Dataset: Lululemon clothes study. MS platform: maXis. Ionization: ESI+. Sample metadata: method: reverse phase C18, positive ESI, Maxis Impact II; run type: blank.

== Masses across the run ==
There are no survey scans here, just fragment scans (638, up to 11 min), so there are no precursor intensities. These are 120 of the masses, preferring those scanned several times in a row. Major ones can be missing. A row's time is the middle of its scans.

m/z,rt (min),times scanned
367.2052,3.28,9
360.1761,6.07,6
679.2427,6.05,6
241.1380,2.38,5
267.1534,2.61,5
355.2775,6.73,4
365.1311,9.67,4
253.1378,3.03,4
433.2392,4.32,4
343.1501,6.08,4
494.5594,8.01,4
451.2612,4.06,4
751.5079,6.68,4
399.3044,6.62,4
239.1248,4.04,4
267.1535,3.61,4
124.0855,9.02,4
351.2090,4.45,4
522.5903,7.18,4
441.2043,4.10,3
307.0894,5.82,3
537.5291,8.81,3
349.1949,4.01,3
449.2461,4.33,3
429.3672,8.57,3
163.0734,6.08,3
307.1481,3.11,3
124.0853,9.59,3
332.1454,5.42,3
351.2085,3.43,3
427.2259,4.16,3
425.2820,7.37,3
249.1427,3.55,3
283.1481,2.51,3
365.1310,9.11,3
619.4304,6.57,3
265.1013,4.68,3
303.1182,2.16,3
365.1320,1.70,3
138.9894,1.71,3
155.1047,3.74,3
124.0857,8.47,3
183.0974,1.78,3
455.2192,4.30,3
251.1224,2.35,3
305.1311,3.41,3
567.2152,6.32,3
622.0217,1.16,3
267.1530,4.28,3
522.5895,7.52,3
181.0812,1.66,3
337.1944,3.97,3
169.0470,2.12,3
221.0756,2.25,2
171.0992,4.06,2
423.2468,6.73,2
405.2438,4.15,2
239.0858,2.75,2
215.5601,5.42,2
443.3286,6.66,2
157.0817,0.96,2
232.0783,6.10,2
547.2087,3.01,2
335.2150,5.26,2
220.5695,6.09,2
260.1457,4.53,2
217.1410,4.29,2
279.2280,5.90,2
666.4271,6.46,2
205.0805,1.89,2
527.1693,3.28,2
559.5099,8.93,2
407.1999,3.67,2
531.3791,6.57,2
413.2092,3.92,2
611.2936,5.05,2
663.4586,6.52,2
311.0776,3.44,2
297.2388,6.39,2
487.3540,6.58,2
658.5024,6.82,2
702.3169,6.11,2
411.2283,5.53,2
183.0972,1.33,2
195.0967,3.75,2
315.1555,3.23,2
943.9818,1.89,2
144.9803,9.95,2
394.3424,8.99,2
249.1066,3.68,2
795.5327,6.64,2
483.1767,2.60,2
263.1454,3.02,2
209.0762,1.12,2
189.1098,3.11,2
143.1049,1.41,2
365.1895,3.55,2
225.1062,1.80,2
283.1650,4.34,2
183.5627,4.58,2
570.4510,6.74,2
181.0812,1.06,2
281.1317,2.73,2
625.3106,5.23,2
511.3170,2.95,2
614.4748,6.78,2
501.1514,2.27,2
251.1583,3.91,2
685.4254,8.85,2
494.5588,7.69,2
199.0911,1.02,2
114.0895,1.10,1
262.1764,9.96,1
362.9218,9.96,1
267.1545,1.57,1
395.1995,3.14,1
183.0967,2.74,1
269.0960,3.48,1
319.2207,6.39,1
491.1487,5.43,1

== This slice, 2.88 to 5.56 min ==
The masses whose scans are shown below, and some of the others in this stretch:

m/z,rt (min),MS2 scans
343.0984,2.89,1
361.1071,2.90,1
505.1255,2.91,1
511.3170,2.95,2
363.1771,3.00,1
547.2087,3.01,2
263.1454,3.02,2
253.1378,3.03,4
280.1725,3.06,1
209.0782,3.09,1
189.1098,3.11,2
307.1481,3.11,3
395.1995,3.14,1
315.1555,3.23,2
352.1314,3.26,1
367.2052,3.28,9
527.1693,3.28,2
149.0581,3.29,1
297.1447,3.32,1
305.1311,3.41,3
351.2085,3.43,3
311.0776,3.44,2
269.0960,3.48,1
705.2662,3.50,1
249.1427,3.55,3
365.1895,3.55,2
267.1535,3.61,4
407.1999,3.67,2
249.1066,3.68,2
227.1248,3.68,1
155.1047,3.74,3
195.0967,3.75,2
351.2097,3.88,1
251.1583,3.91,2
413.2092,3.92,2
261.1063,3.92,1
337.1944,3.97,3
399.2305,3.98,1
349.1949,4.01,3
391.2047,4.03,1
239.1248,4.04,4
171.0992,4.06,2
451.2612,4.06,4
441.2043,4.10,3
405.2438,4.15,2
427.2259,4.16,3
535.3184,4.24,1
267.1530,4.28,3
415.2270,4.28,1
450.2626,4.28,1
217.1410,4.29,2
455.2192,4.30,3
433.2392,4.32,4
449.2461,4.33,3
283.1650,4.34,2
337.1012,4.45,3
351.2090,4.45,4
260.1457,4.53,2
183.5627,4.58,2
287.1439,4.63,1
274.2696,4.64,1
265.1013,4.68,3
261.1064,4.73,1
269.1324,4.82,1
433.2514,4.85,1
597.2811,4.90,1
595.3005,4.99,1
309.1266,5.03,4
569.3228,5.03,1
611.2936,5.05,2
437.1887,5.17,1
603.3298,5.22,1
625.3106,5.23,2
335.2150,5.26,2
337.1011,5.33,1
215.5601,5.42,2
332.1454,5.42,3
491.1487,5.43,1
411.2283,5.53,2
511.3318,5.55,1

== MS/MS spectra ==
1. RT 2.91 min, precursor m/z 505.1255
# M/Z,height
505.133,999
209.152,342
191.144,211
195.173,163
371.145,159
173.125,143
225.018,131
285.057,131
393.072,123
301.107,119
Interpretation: Tentative composition C22H26NaO12+. Another ion of the same compound would help confirm this. (p = 0.61).
Assigned peaks: 191.144 = C13H19O+; 505.133 = C22H26NaO12+ (precursor)

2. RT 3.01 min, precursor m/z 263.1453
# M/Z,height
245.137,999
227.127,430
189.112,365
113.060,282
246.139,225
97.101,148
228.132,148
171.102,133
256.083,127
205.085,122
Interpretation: Tentative composition C12H23O6+. A better scan would help confirm this. (p = 0.83).
Assigned peaks: 97.101 = C7H13+ loss of C5H10O6; 113.060 = C6H9O2+ loss of C6H14O4; 171.102 = C9H15O3+ loss of C3H8O3; 189.112 = C9H17O4+ loss of C3H6O2; 227.127 = C12H19O4+ loss of 2 H2O; 245.137 = C12H21O5+ loss of H2O

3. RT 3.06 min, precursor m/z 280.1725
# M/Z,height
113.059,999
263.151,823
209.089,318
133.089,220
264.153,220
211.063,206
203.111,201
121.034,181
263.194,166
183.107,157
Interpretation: Tentative composition C12H26NO6+. A better scan would help confirm this. (p = 0.73).
Assigned peaks: 113.059 = C6H9O2+; 263.151 = C12H23O6+ loss of NH3

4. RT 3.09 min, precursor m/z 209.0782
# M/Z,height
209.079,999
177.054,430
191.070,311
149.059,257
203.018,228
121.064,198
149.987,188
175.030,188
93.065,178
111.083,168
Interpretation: The ion is C11H13O4+. A better scan would help confirm this.

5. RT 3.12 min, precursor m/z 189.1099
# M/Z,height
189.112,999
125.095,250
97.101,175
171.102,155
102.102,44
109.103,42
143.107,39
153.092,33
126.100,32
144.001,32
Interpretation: Tentatively Azelaic acid, O=C(O)CCCCCCCC(=O)O (C9H16O4, [M+H]+). A better scan would help confirm this. (p = 0.64).
Chance of each structure for C9H16O4 [M+H]+: Azelaic acid, O=C(O)CCCCCCCC(=O)O 64%; other 36%
Assigned peaks: 97.101 = C7H13+ loss of C2H4O4; 109.103 = C8H13+ loss of CH4O4; 125.095 = C8H13O+ loss of CH2O2 + H2O; 143.107 = C8H15O2+ loss of CH2O2; 153.092 = C9H13O2+ loss of 2 H2O; 171.102 = C9H15O3+ loss of H2O; 189.112 = C9H17O4+ (precursor)

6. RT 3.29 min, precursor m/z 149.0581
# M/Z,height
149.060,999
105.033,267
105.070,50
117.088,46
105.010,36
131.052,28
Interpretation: Ion C9H9O2+, likely [M+H]+ of C9H8O2; structure open. (p = 0.76).
Chance of each structure for C9H8O2 [M+H]+: Cinnamic acid, O=C(O)C=Cc1ccccc1 44%; Vinyl benzoate, C=COC(=O)c1ccccc1 4%; other 52%
Assigned peaks: 105.033 = C7H5O+ loss of C2H4O; 105.070 = C8H9+ loss of CO2; 149.060 = C9H9O2+ (precursor)

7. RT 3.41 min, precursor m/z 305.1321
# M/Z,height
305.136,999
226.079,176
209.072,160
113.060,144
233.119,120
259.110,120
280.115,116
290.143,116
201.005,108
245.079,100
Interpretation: Tentative composition C15H22NaO5+. Another ion of the same compound would help confirm this.

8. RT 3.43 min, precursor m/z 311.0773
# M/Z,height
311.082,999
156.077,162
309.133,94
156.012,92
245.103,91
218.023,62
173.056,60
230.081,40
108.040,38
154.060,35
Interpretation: Tentatively Sulfadimethoxine, COc1cc(NS(=O)(=O)c2ccc(N)cc2)nc(OC)n1 (C12H14N4O4S, [M+H]+). (p = 0.58).
Chance of each structure for C12H14N4O4S [M+H]+: Sulfadimethoxine, COc1cc(NS(=O)(=O)c2ccc(N)cc2)nc(OC)n1 58%; Sulfadoxine, COc1ncnc(NS(=O)(=O)c2ccc(N)cc2)c1OC 5%; sulphamoprine, COc1cc(OC)nc(NS(=O)(=O)c2ccc(N)cc2)n1 4%; other 33%
Assigned peaks: 154.060 = C6H8N3O2+ loss of C6H7NO2S; 156.012 = C6H6NO2S+ loss of C6H9N3O2; 156.077 = C6H10N3O2+ loss of C6H5NO2S; 173.056 = C6H9N2O4+ loss of C6H6N2S; 218.023 = C6H8N3O4S+ loss of C6H7N; 245.103 = C12H13N4O2+ loss of H2O2S; 311.082 = C12H15N4O4S+ (precursor)

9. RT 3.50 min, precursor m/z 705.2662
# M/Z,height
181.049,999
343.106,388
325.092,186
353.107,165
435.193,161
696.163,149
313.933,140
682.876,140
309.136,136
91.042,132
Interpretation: Tentative composition C35H45O15+. A better scan would help confirm this. (p = 0.67).
Chance of each structure for C35H44O15 [M+H]+: COc1cc(CC(CO)C(CO)Cc2ccc(OC3OC(COC(=O)c4cc(OC)c(O)c(OC)c4)C(O)C(O)C3O)c(OC)c2)ccc1O (in silico) 10%; other 90%
Assigned peaks: 181.049 = C9H9O4+; 309.136 = C16H21O6+; 325.092 = C15H17O8+; 343.106 = C15H19O9+; 353.107 = C13H21O11+

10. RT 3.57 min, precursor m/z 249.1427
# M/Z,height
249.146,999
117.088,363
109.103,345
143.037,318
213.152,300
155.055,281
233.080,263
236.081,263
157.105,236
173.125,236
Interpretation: Tentative composition C13H22NaO3+. Another ion of the same compound would help confirm this. Much of the strong signal is not assigned to this ion.

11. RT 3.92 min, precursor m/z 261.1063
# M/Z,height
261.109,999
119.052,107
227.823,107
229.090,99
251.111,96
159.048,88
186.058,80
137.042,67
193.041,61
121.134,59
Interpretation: Tentative composition C13H18NaO4+. Another ion of the same compound would help confirm this.

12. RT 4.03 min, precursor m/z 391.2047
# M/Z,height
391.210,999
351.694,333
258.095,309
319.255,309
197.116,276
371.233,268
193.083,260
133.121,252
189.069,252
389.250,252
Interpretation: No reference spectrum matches. Formula: undetermined. By mass alone: 133.121 C7H17O2+.

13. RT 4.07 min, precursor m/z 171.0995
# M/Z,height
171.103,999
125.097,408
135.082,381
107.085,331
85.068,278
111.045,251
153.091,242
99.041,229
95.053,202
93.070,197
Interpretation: Tentative composition C9H15O3+.

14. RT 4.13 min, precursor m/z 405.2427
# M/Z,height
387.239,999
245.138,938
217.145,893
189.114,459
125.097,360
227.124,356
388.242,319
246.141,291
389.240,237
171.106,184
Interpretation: Tentative composition C20H37O8+.
Assigned peaks: 125.097 = C8H13O+; 189.114 = C9H17O4+; 217.145 = C11H21O4+ loss of C9H16O4; 245.138 = C12H21O5+ loss of C8H16O3; 387.239 = C20H35O7+ loss of H2O

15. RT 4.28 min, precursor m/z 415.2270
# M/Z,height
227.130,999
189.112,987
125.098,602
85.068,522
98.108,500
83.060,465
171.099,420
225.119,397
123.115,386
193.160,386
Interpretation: Tentative composition C21H35O8+. A better scan would help confirm this. Much of the strong signal is not assigned to this ion.

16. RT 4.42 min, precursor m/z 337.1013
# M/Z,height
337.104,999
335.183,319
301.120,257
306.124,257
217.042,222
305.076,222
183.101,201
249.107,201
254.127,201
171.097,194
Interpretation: Tentative composition C18H18NaO5+. Another ion of the same compound would help confirm this. Much of the strong signal is not assigned to this ion.

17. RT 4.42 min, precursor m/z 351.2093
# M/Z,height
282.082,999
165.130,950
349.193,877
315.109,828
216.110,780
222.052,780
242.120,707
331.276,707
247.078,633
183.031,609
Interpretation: Tentative composition C18H32NaO5+. Another ion of the same compound would help confirm this. Much of the strong signal is not assigned to this ion.

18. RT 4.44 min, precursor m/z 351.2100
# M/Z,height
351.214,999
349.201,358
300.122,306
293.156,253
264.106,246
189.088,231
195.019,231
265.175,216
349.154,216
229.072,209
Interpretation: Tentative composition C18H32NaO5+. Another ion of the same compound would help confirm this.

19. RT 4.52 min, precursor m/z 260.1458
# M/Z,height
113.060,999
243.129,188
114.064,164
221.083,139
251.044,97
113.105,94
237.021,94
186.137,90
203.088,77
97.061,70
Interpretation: Tentative composition C12H22NO5+. A better scan would help confirm this. (p = 0.85).
Assigned peaks: 113.060 = C6H9O2+ loss of C6H13NO3

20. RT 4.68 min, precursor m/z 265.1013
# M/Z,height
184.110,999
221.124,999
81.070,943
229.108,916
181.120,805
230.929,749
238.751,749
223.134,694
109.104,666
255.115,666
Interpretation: Tentative composition C12H18NaO5+. Another ion of the same compound would help confirm this.

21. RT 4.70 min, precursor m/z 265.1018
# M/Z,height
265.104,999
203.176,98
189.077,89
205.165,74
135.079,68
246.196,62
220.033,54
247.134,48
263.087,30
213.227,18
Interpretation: Tentative composition C12H18NaO5+. Another ion of the same compound would help confirm this.

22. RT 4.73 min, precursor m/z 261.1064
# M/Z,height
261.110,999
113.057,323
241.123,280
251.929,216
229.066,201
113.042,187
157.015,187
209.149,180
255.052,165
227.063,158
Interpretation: Tentative composition C13H18NaO4+. Another ion of the same compound would help confirm this. Much of the strong signal is not assigned to this ion.

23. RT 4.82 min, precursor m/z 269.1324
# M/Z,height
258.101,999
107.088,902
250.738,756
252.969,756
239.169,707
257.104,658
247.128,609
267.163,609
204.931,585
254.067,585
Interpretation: The ion is C12H22NaO5+. Another ion of the same compound would help confirm this.

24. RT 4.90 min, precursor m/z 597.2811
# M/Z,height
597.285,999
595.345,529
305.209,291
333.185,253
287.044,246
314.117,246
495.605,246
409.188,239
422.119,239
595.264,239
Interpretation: Tentative composition C28H46NaO12+. Another ion of the same compound would help confirm this. (p = 0.51).
Assigned peaks: 333.185 = C14H30NaO7+; 597.285 = C28H46NaO12+ (precursor)

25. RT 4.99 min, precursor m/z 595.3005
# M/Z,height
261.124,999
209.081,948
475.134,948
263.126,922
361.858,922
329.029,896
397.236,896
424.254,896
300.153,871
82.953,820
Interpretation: Tentative composition C29H48NaO11+. Another ion of the same compound would help confirm this. (p = 0.51).
Assigned peaks: 397.236 = C23H34NaO4+ loss of C6H14O7

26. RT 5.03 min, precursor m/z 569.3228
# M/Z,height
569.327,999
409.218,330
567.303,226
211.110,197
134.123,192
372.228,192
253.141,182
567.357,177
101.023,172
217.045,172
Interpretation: Tentative composition C28H50NaO10+. Another ion of the same compound would help confirm this.

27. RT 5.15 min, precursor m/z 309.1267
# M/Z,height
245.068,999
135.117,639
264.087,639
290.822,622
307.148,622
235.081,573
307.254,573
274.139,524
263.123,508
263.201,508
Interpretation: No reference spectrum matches. Formula: undetermined. Precursor loses CH2O2 to 263.123.

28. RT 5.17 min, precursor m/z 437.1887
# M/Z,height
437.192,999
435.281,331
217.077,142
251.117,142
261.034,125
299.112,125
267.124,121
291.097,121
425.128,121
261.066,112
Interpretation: Tentative composition C24H30NaO6+. Another ion of the same compound would help confirm this.

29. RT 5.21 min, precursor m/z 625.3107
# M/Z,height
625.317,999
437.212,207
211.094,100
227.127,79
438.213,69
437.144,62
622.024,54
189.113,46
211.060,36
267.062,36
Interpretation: Tentative composition C30H50NaO12+.
Assigned peaks: 189.113 = C9H17O4+; 211.094 = C9H16NaO4+; 437.144 = C19H26NaO10+ loss of C11H24O2; 437.212 = C21H34NaO8+ loss of C9H16O4; 625.317 = C30H50NaO12+ (precursor)

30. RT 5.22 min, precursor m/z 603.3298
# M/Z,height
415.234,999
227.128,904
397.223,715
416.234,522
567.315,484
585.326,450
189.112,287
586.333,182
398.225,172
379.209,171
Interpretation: Tentative composition C30H51O12+.
Assigned peaks: 189.112 = C9H17O4+; 227.128 = C12H19O4+; 379.209 = C21H31O6+; 397.223 = C21H33O7+; 415.234 = C21H35O8+ loss of C9H16O4; 567.315 = C30H47O10+ loss of 2 H2O; 585.326 = C30H49O11+ loss of H2O

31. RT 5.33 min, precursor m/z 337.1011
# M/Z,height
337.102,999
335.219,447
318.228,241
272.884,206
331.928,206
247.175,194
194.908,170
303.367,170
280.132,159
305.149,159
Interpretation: Tentative composition C18H18NaO5+. Another ion of the same compound would help confirm this. Much of the strong signal is not assigned to this ion.

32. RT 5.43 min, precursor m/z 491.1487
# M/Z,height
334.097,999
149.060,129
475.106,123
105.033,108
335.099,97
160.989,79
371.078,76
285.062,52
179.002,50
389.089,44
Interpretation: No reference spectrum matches. Tentative formulas, best first: C23H27N2O8S+, score 0.09.

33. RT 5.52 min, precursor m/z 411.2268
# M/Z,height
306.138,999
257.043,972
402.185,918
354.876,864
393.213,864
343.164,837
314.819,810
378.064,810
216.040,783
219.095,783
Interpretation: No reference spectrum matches. Formula: undetermined. Precursor loses C5H8 to 343.164.

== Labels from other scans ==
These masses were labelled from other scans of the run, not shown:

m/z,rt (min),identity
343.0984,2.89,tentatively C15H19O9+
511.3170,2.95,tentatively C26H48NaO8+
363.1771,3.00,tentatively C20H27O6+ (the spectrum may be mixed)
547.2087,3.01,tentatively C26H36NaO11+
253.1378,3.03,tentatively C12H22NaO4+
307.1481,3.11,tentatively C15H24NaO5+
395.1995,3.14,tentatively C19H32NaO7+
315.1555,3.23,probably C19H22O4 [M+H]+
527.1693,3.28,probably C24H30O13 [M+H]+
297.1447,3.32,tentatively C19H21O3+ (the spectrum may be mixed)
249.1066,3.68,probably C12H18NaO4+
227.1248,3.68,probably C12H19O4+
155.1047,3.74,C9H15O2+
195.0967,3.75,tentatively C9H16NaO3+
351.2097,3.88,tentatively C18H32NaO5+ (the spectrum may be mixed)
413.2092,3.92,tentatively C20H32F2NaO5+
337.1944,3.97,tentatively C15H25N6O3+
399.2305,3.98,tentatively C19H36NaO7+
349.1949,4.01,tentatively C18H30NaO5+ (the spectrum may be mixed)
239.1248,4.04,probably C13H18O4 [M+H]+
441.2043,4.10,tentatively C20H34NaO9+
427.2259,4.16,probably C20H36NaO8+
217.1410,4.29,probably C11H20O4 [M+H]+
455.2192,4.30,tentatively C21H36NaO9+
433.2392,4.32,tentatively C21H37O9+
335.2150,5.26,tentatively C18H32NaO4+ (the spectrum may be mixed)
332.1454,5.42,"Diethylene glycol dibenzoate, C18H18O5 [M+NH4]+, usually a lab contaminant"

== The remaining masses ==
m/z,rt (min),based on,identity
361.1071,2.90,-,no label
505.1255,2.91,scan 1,tentatively C22H26NaO12+
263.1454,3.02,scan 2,tentatively C12H23O6+
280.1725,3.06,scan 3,tentatively C12H26NO6+
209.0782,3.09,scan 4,probably C11H13O4+
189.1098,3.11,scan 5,"tentatively Azelaic acid, C9H16O4 [M+H]+"
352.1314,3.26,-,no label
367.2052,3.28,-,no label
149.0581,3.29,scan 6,probably C9H8O2 [M+H]+
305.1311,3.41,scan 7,tentatively C15H22NaO5+
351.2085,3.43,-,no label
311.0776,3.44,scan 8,"tentatively Sulfadimethoxine, C12H14N4O4S [M+H]+, often an added standard"
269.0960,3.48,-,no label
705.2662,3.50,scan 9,tentatively C35H45O15+
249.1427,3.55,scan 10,tentatively C13H22NaO3+ (the spectrum may be mixed)
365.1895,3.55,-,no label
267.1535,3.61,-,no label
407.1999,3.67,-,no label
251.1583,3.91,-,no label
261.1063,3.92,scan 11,tentatively C13H18NaO4+
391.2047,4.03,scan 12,no label
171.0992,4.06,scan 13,tentatively C9H15O3+
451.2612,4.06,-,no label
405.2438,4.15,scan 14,tentatively C20H37O8+
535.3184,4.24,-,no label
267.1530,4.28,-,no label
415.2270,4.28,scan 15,tentatively C21H35O8+ (the spectrum may be mixed)
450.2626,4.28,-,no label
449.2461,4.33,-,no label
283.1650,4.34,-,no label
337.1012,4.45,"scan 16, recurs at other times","tentatively C18H18NaO5+ (the spectrum may be mixed) (perhaps background, or a peak's tail)"
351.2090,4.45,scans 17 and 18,tentatively C18H32NaO5+ (the spectrum may be mixed)
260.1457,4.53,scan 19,tentatively C12H22NO5+
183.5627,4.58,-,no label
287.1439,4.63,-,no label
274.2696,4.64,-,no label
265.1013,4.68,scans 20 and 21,tentatively C12H18NaO5+
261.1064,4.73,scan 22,tentatively C13H18NaO4+ (the spectrum may be mixed)
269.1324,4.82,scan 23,probably C12H22NaO5+
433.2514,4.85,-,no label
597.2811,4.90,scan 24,tentatively C28H46NaO12+
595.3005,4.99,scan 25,tentatively C29H48NaO11+
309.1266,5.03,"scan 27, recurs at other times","no label (perhaps background, or a peak's tail)"
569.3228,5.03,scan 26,tentatively C28H50NaO10+
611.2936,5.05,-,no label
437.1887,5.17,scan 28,tentatively C24H30NaO6+
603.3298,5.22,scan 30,tentatively C30H51O12+
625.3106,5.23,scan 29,tentatively C30H50NaO12+
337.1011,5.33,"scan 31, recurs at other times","tentatively C18H18NaO5+ (the spectrum may be mixed) (perhaps background, or a peak's tail)"
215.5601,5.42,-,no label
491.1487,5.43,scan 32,no label
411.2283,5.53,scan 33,no label
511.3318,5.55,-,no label